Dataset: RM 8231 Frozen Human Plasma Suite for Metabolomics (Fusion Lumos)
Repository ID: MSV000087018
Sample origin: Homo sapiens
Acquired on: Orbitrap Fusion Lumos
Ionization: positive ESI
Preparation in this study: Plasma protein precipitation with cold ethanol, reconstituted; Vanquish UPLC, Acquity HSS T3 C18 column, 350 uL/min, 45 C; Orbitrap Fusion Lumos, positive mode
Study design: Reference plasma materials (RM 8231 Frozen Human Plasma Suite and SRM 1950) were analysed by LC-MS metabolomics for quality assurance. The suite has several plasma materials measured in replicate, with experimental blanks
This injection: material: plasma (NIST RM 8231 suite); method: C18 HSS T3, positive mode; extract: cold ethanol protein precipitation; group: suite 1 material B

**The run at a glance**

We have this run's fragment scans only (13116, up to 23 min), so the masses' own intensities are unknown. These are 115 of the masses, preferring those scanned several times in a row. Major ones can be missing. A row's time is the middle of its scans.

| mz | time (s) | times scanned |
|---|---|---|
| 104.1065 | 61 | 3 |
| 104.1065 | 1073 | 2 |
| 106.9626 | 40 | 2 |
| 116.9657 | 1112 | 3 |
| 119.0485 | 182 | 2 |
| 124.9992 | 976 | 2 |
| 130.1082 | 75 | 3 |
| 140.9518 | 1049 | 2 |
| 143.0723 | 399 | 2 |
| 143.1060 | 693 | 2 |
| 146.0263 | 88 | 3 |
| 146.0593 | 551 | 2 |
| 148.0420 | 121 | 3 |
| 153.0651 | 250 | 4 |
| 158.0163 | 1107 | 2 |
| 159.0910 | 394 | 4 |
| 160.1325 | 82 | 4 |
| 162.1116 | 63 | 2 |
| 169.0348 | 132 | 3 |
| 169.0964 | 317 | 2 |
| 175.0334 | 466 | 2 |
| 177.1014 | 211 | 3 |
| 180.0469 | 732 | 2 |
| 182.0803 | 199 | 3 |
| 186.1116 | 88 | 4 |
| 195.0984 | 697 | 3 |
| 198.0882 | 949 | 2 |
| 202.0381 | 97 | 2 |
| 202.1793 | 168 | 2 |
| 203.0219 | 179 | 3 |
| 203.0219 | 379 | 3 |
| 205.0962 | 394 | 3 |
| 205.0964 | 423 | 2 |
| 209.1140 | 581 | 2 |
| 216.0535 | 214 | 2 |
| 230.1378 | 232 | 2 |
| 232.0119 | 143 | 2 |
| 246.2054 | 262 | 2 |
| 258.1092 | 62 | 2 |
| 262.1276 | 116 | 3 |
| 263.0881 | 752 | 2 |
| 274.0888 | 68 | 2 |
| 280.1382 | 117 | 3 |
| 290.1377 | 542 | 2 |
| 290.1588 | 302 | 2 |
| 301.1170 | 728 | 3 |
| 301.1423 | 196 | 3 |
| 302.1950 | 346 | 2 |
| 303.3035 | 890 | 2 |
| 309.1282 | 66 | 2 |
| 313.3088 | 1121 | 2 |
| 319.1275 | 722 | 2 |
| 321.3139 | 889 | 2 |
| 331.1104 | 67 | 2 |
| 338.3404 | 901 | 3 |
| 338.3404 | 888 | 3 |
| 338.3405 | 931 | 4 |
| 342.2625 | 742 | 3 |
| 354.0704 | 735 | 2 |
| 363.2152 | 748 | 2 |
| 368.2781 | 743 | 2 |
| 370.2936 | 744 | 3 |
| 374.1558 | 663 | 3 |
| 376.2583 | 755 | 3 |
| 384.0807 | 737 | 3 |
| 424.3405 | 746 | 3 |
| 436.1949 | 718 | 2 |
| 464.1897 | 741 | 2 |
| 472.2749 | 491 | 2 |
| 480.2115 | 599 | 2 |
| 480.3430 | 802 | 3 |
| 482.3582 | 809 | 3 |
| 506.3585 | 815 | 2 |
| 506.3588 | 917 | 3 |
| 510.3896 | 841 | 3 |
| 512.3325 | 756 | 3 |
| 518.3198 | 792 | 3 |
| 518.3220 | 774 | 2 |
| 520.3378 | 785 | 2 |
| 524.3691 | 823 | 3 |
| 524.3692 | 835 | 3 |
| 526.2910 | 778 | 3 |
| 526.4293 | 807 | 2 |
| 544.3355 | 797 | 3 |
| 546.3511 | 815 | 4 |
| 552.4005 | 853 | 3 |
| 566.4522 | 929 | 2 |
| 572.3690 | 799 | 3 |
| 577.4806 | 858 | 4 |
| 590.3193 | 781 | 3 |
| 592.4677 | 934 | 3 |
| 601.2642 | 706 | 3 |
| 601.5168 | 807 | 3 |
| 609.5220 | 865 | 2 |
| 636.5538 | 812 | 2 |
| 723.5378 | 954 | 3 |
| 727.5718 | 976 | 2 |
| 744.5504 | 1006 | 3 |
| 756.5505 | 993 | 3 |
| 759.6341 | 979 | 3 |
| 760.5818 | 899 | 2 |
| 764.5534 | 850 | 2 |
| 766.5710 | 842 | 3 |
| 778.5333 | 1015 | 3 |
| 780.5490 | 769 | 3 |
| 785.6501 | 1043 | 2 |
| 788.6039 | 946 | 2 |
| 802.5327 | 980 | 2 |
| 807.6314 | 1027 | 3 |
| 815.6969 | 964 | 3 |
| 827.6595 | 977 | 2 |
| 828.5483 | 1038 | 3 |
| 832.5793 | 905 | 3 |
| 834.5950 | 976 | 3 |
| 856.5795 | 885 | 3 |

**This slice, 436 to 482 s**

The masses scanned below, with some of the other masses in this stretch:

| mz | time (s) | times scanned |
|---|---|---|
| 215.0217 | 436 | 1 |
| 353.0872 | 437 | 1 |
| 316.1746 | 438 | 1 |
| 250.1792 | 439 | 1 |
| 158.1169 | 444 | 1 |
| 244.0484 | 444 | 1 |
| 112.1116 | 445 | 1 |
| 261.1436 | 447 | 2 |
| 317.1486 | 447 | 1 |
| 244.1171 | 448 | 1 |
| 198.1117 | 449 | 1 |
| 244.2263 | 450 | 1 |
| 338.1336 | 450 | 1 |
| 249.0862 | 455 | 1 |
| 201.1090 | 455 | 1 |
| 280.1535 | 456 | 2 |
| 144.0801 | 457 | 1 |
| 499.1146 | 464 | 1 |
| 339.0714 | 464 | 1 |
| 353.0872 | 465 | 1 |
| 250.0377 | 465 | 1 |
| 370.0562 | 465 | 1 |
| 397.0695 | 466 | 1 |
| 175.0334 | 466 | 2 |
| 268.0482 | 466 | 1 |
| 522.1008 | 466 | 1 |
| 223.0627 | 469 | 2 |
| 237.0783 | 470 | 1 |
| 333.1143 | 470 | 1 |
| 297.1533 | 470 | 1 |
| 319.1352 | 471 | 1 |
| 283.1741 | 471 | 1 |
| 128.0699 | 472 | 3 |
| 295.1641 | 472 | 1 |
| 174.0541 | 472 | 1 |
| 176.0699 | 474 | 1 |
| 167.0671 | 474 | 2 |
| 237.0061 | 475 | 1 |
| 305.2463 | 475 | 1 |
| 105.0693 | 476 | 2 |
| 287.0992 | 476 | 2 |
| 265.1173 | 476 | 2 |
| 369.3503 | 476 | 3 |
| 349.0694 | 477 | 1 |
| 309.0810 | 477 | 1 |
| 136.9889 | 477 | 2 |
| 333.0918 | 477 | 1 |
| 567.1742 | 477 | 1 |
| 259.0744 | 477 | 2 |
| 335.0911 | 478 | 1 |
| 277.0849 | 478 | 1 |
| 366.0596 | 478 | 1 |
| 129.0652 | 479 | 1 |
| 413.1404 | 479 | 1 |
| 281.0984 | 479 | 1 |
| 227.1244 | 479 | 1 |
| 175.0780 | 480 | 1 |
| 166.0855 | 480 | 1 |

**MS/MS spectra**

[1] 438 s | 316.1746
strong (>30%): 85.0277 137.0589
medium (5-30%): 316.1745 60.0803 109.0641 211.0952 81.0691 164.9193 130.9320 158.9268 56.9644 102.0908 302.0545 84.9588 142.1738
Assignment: Lipid: CAR 8:2;O2 (C15H25NO6, [M+H]+).
Peak formulas, by exact mass:
- 316.1745: C15H26NO6+ precursor
- 211.0952: C11H15O4+
- 137.0589: C8H9O2+
- 109.0641: C7H9O+
- 102.0908: C5H12NO+
- 85.0277: C4H5O2+
- 81.0691: C6H9+
- 60.0803: C3H10N+

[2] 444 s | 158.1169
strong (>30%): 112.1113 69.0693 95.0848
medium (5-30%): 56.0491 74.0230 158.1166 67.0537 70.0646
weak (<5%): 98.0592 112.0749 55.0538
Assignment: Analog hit: 2-amino-3-hydroxynonanoic acid | CCCCCCC(O)C(N)C(=O)O | [M+H-H2O]+ | delta -14.0157 | -CH2. Ion formula C8H16NO2+. Treat the relationship as a lead only.
Peak formulas, by exact mass:
- 158.1166: C8H16NO2+ precursor
- 112.1113: C7H14N+ (loss of CH2O2)
- 95.0848: C7H11+ (loss of CH5NO2)
- 74.0230: C2H4NO2+ (loss of C6H12)
- 70.0646: C4H8N+ (loss of C4H8O2)
- 69.0693: C5H9+ (loss of C3H7NO2)
- 67.0537: C5H7+ (loss of C3H9NO2)
- 56.0491: C3H6N+
- 55.0538: C4H7+

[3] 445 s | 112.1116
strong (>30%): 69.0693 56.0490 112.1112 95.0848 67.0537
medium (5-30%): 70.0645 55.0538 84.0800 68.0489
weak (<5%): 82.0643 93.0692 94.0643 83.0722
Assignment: Ion formula C7H14N+; adduct and structure open.
Peak formulas, by exact mass:
- 112.1112: C7H14N+ precursor
- 95.0848: C7H11+ (loss of NH3)
- 84.0800: C5H10N+ (loss of C2H4)
- 82.0643: C5H8N+ (loss of C2H6)
- 70.0645: C4H8N+ (loss of C3H6)
- 69.0693: C5H9+ (loss of C2H5N)
- 68.0489: C4H6N+ (loss of C3H8)
- 67.0537: C5H7+ (loss of C2H7N)
- 56.0490: C3H6N+ (loss of C4H8)
- 55.0538: C4H7+ (loss of C3H7N)

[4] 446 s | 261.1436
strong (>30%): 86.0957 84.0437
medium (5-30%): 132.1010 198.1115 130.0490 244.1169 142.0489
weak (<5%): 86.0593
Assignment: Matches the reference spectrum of gamma-Glutamylleucine. Formula C11H20N2O5, ion [M+H]+, structure CC(C)CC(N=C(O)CCC(N)C(=O)O)C(=O)O. Isomers are not excluded. (Organic acids and derivatives > Carboxylic acids and derivatives).
Peak formulas, by exact mass:
- 244.1169: C11H18NO5+ (loss of NH3)
- 198.1115: C10H16NO3+ (loss of CH5NO2)
- 142.0489: C6H8NO3+
- 132.1010: C6H14NO2+
- 130.0490: C5H8NO3+
- 86.0957: C5H12N+
- 86.0593: C4H8NO+
- 84.0437: C4H6NO+

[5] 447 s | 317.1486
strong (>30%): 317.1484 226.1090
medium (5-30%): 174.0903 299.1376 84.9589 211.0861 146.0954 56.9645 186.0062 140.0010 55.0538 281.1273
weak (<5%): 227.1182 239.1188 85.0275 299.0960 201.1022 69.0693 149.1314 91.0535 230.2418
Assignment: Ion formula C17H21N2O4+; adduct and structure open.
Structure candidates for C17H20N2O4 [M+H]+, most likely first:
- COc1ccc2[nH]c3c(c2c1)CCN1OCCCC(C(=O)O)C31 27%
- CCOC(=O)c1c(C)[nH]c2c(=O)n(C)cc(C#CC(C)(C)O)c12 7%
- COc1ccc(-c2c(C)n([O-])c3c([n+]2=O)CCCC3)cc1OC 6%
- CCc1cccc2c3c([nH]c12)C(CC)(CC(=O)O)OCC3=NO 5%
- something else 55%
Peak formulas, by exact mass:
- 317.1484: C17H21N2O4+ precursor
- 299.1376: C17H19N2O3+ (loss of H2O)
- 281.1273: C17H17N2O2+ (loss of 2 H2O)
- 226.1090: C14H14N2O+•
- 174.0903: C11H12NO+
- 149.1314: C11H17+
- 146.0954: C10H12N+
- 91.0535: C7H7+
- 85.0275: C4H5O2+
- 69.0693: C5H9+
- 55.0538: C4H7+

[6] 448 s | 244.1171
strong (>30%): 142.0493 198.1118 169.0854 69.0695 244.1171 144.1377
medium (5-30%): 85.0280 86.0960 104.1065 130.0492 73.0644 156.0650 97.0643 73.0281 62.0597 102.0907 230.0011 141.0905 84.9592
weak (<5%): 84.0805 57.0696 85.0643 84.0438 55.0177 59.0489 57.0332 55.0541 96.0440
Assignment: Elutes with scan 4, and the two masses fit one molecule, C11H20N2O5, as [M+H]+ there and [M+H-NH3]+ here. So this ion is probably C11H18NO5+.
Structure candidates for C11H17NO5 [M+H]+, most likely first:
- CC(C)CC(C(=O)O)N1CC(C(=O)O)CC1=O 11%
- CC(C)CC(C(=O)O)N1C(=O)CCC1C(=O)O (in silico) 3%
- something else 86%
Peak formulas, by exact mass:
- 244.1171: C11H18NO5+ precursor
- 198.1118: C10H16NO3+ (loss of CH2O2)
- 169.0854: C9H13O3+ (loss of C2H5NO2)
- 156.0650: C7H10NO3+ (loss of C4H8O2)
- 144.1377: C8H18NO+ (loss of C3O4)
- 142.0493: C6H8NO3+
- 141.0905: C8H13O2+
- 130.0492: C5H8NO3+
- 104.1065: C5H14NO+
- 102.0907: C5H12NO+
- 97.0643: C6H9O+
- 86.0960: C5H12N+
- 85.0643: C5H9O+
- 85.0280: C4H5O2+
- 84.0805: C5H10N+
- 73.0644: C4H9O+
- 73.0281: C3H5O2+
- 69.0695: C5H9+
- 62.0597: C2H8NO+
- 57.0696: C4H9+

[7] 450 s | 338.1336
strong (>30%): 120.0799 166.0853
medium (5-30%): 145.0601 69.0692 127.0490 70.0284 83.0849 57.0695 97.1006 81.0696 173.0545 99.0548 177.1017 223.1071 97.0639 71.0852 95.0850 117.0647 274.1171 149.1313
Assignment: Tentatively Asp-Gly-Phe, NC(CC(=O)O)C(=O)NCC(=O)NC(Cc1ccccc1)C(=O)O or a related isomer (C15H19N3O6, [M+H]+).
Peak formulas, by exact mass:
- 274.1171: C14H16N3O3+ (loss of CH2O2 + H2O)
- 177.1017: C10H13N2O+
- 173.0545: C6H9N2O4+
- 166.0853: C9H12NO2+
- 149.1313: C11H17+
- 145.0601: C5H9N2O3+
- 127.0490: C5H7N2O2+
- 120.0799: C8H10N+
- 117.0647: C4H9N2O2+
- 99.0548: C4H7N2O+
- 97.1006: C7H13+
- 97.0639: C6H9O+
- 95.0850: C7H11+
- 83.0849: C6H11+
- 81.0696: C6H9+
- 71.0852: C5H11+
- 70.0284: C3H4NO+
- 69.0692: C5H9+
- 57.0695: C4H9+

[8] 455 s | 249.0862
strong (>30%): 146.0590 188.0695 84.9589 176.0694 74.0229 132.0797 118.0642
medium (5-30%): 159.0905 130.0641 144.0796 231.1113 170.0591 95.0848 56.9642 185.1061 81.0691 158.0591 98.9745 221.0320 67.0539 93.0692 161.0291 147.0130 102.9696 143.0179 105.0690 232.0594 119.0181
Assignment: Likely formula C12H12N2O4 ([M+H]+, ion C12H13N2O4+).
Structure candidates for C12H12N2O4 [M+H]+, most likely first:
- 2-(carboxyamino)-3-(1H-indol-3-yl)propanoic acid, O=C(O)NC(Cc1c[nH]c2ccccc12)C(=O)O 21%
- 3-(2-amino-2-carboxyethyl)indole-1-carboxylic acid, NC(Cc1cn(C(=O)O)c2ccccc12)C(=O)O 4%
- something else 75%
Peak formulas, by exact mass:
- 232.0594: C12H10NO4+ (loss of NH3)
- 188.0695: C11H10NO2+ (loss of CH3NO2)
- 176.0694: C10H10NO2+ (loss of C2H3NO2)
- 170.0591: C11H8NO+ (loss of CH5NO3)
- 159.0905: C10H11N2+ (loss of C2H2O4)
- 158.0591: C10H8NO+ (loss of C2H5NO3)
- 146.0590: C9H8NO+
- 144.0796: C10H10N+
- 132.0797: C9H10N+
- 130.0641: C9H8N+
- 118.0642: C8H8N+
- 105.0690: C8H9+
- 93.0692: C7H9+
- 81.0691: C6H9+
- 74.0229: C2H4NO2+
- 67.0539: C5H7+

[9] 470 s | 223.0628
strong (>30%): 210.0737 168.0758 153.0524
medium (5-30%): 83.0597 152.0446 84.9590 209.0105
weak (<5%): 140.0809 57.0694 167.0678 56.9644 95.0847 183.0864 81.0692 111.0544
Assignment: Low-mass fragments fit 83.0597 C4H7N2+.

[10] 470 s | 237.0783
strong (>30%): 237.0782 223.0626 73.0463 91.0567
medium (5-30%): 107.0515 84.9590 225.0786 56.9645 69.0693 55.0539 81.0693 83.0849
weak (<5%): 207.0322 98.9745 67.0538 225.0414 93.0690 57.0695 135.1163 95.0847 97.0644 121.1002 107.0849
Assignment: Reads as siloxane background ion.

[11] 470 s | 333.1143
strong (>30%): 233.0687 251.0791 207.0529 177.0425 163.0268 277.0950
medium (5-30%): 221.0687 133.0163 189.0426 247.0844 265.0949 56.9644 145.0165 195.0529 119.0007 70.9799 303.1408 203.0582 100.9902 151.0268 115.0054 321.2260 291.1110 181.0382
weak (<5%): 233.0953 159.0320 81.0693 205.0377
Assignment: Likely calcium adduct ion: CaC12H25N2O4S+.

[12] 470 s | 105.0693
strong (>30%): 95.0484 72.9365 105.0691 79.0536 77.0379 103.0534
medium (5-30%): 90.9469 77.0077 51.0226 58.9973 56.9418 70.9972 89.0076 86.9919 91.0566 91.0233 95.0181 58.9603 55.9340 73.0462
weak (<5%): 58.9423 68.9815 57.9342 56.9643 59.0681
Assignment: Ion formula probably C8H9+.

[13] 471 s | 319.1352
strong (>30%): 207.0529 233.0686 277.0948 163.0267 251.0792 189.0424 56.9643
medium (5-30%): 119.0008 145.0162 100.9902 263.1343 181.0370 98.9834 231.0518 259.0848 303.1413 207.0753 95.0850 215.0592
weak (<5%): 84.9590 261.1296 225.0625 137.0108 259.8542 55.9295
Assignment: Ion formula C12H24NaO8+; adduct and structure open. Another ion of the same compound would help confirm this. Much of the strong signal is not assigned to this ion.

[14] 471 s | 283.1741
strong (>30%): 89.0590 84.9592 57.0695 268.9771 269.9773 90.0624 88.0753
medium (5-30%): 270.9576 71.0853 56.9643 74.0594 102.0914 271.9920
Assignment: Tentatively Hexaethylene glycol, OCCOCCOCCOCCOCCOCCO (C12H26O7, [M+H]+). Much of the strong signal is not assigned to this ion.

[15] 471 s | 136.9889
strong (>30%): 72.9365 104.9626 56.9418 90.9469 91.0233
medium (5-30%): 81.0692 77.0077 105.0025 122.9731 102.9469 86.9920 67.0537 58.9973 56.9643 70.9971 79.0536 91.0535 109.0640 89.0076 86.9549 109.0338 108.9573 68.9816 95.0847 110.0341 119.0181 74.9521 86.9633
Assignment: Likely iron adduct ion: FeC2H9O3+.

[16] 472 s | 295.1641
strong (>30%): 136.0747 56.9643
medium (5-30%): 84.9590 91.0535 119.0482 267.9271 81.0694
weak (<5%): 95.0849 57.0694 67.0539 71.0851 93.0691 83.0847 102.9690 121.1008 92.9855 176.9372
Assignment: Likely H-Tyr-Leu-OH, CC(C)CC(NC(=O)C(N)Cc1ccc(O)cc1)C(=O)O or a close isomer (C15H22N2O4, [M+H]+). Class: Carboxylic acids and derivatives.
Peak formulas, by exact mass:
- 136.0747: C8H10NO+
- 119.0482: C8H7O+
- 95.0849: C7H11+
- 91.0535: C7H7+
- 81.0694: C6H9+
- 67.0539: C5H7+
- 57.0694: C4H9+

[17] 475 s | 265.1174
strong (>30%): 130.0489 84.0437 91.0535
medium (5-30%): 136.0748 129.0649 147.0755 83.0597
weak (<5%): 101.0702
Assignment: [M+H]+, C13H16N2O4, NC(=O)CCC(NC(=O)Cc1ccccc1)C(=O)O, Phenylacetylglutamine [level 2]. Belongs to Organic acids and derivatives / Carboxylic acids and derivatives.
Peak formulas, by exact mass:
- 147.0755: C5H11N2O3+ from *NC(CCC(N)=O)C(=O)O
- 136.0748: C8H10NO+ from *NC(=O)Cc1ccccc1
- 130.0489: C5H8NO3+ from *C(CCC(N)=O)C(=O)O
- 129.0649: C5H9N2O2+
- 101.0702: C4H9N2O+
- 91.0535: C7H7+ benzyl/tropylium
- 84.0437: C4H6NO+
- 83.0597: C4H7N2+

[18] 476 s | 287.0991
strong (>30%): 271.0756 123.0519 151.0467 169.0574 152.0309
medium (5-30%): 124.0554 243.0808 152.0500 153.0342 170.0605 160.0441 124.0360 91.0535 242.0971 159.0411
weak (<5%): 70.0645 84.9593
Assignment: Elutes with scan 17, and the two masses fit one molecule, C13H16N2O4, as [M+H]+ there and [M+Na]+ here. So this ion is probably C13H16N2NaO4+.

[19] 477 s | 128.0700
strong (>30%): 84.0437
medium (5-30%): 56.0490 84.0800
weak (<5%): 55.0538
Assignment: Likely formula C6H9NO2 ([M+H]+, ion C6H10NO2+).
Structure candidates for C6H9NO2 [M+H]+, most likely first:
- 5-acetylpyrrolidin-2-one, CC(=O)C1CCC(=O)N1 7%
- 5-(1-hydroxyethenyl)pyrrolidin-2-one, C=C(O)C1CCC(=O)N1 4%
- something else 89%
Peak formulas, by exact mass:
- 84.0800: C5H10N+ (loss of CO2)
- 84.0437: C4H6NO+ (loss of C2H4O)
- 56.0490: C3H6N+ (loss of C3H4O2)

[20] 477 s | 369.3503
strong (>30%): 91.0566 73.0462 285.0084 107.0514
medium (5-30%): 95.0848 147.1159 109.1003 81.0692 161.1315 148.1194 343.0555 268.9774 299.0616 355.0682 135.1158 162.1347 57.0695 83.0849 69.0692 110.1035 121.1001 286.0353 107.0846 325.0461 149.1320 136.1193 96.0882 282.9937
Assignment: Ion formula C27H45+; adduct and structure open. A better scan would help confirm this. Much of the strong signal is not assigned to this ion.

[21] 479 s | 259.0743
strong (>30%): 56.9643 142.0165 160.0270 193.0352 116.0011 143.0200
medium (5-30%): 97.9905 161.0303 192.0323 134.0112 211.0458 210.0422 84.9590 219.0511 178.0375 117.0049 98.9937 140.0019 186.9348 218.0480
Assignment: Likely calcium adduct ion: CaC12H15N2O2+. A better scan would help confirm this.

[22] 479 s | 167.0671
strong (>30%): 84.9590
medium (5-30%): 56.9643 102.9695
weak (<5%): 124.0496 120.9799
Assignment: Reads as inorganic or metal-containing ion. A better scan would help confirm this.

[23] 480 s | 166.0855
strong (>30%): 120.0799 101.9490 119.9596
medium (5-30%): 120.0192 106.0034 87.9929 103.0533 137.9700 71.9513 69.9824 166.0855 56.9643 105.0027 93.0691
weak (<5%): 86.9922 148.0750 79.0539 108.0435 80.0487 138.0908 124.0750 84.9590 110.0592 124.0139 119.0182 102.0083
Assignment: [M+H]+ of C9H11NO2, probably Phenylalanine, NC(Cc1ccccc1)C(=O)O.

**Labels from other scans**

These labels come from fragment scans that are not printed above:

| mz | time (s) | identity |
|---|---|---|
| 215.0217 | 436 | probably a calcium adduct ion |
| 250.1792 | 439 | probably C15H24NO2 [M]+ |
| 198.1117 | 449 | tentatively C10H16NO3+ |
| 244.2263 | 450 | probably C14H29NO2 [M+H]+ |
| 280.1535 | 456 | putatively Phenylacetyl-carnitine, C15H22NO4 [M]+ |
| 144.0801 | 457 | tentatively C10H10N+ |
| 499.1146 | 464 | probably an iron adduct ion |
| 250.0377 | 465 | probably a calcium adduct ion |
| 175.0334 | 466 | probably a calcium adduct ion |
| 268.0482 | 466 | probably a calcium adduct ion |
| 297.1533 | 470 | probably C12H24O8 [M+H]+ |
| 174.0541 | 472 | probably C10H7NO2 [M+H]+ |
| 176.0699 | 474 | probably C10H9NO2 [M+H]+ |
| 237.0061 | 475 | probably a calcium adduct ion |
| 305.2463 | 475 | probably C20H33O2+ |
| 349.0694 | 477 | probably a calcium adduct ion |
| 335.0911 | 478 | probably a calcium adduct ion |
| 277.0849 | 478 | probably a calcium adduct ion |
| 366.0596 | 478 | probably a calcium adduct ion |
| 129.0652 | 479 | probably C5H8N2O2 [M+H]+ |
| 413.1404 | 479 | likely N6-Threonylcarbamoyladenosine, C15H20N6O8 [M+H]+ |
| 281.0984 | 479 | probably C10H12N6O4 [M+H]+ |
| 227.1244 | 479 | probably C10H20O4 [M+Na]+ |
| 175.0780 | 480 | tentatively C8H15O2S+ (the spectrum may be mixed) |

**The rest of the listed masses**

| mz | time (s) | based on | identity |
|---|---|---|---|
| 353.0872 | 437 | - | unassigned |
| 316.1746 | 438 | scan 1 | CAR 8:2;O2, C15H25NO6 [M+H]+ |
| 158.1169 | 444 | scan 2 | C8H16NO2+ |
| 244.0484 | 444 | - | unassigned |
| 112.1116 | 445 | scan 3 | C7H14N+ |
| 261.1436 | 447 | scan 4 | putatively gamma-Glutamylleucine or an isomer, C11H20N2O5 [M+H]+ |
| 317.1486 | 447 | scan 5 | C17H21N2O4+ |
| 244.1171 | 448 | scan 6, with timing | probably [M+H-NH3]+ of the molecule that gives 261.1436 (putatively gamma-Glutamylleucine or an isomer) |
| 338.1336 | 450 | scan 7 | tentatively Asp-Gly-Phe or an isomer, C15H19N3O6 [M+H]+ |
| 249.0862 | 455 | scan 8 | probably C12H12N2O4 [M+H]+ |
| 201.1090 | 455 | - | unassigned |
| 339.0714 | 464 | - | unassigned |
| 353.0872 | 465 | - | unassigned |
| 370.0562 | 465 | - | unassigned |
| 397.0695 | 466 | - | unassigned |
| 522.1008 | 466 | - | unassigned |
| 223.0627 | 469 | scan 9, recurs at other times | unassigned (perhaps background, or a peak's tail) |
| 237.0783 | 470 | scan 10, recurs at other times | probably a siloxane background ion (perhaps background, or a peak's tail) |
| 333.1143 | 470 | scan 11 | probably a calcium adduct ion |
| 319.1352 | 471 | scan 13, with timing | probably [M+Na]+ of the molecule that gives 297.1533 (C12H24O8) |
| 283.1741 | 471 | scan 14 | tentatively Hexaethylene glycol, C12H26O7 [M+H]+ (the spectrum may be mixed), usually a lab contaminant |
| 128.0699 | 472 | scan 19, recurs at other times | probably C6H9NO2 [M+H]+ (perhaps background, or a peak's tail) |
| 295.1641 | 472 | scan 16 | likely H-Tyr-Leu-OH or an isomer, C15H22N2O4 [M+H]+ |
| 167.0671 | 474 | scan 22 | probably an inorganic or metal-containing ion |
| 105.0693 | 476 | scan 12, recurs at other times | tentatively C8H9+ (perhaps background, or a peak's tail) |
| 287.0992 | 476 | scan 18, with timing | probably [M+Na]+ of the molecule that gives 265.1173 (putatively Phenylacetylglutamine) |
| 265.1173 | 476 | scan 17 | putatively Phenylacetylglutamine, C13H16N2O4 [M+H]+ |
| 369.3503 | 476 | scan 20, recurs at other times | probably C27H45+ (the spectrum may be mixed) (perhaps background, or a peak's tail) |
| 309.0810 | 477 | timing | probably [M+2Na-H]+ of the molecule that gives 265.1173 (putatively Phenylacetylglutamine) |
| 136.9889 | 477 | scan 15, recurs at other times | probably an iron adduct ion (perhaps background, or a peak's tail) |
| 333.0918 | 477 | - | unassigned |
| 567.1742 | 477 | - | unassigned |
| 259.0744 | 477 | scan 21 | probably a calcium adduct ion |
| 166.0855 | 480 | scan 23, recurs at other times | likely Phenylalanine, C9H11NO2 [M+H]+ (perhaps background, or a peak's tail) |

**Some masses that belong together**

- At 447 s, 2 masses probably come from one molecule, putatively gamma-Glutamylleucine or an isomer (C11H20N2O5): 261.1436 [M+H]+ and 244.1171 [M+H-NH3]+.
- At 470 s, 2 masses probably come from one molecule, C12H24O8: 297.1533 [M+H]+ and 319.1352 [M+Na]+.
- At 476 s, 3 masses probably come from one molecule, putatively Phenylacetylglutamine (C13H16N2O4): 265.1173 [M+H]+, 287.0992 [M+Na]+ and 309.0810 [M+2Na-H]+.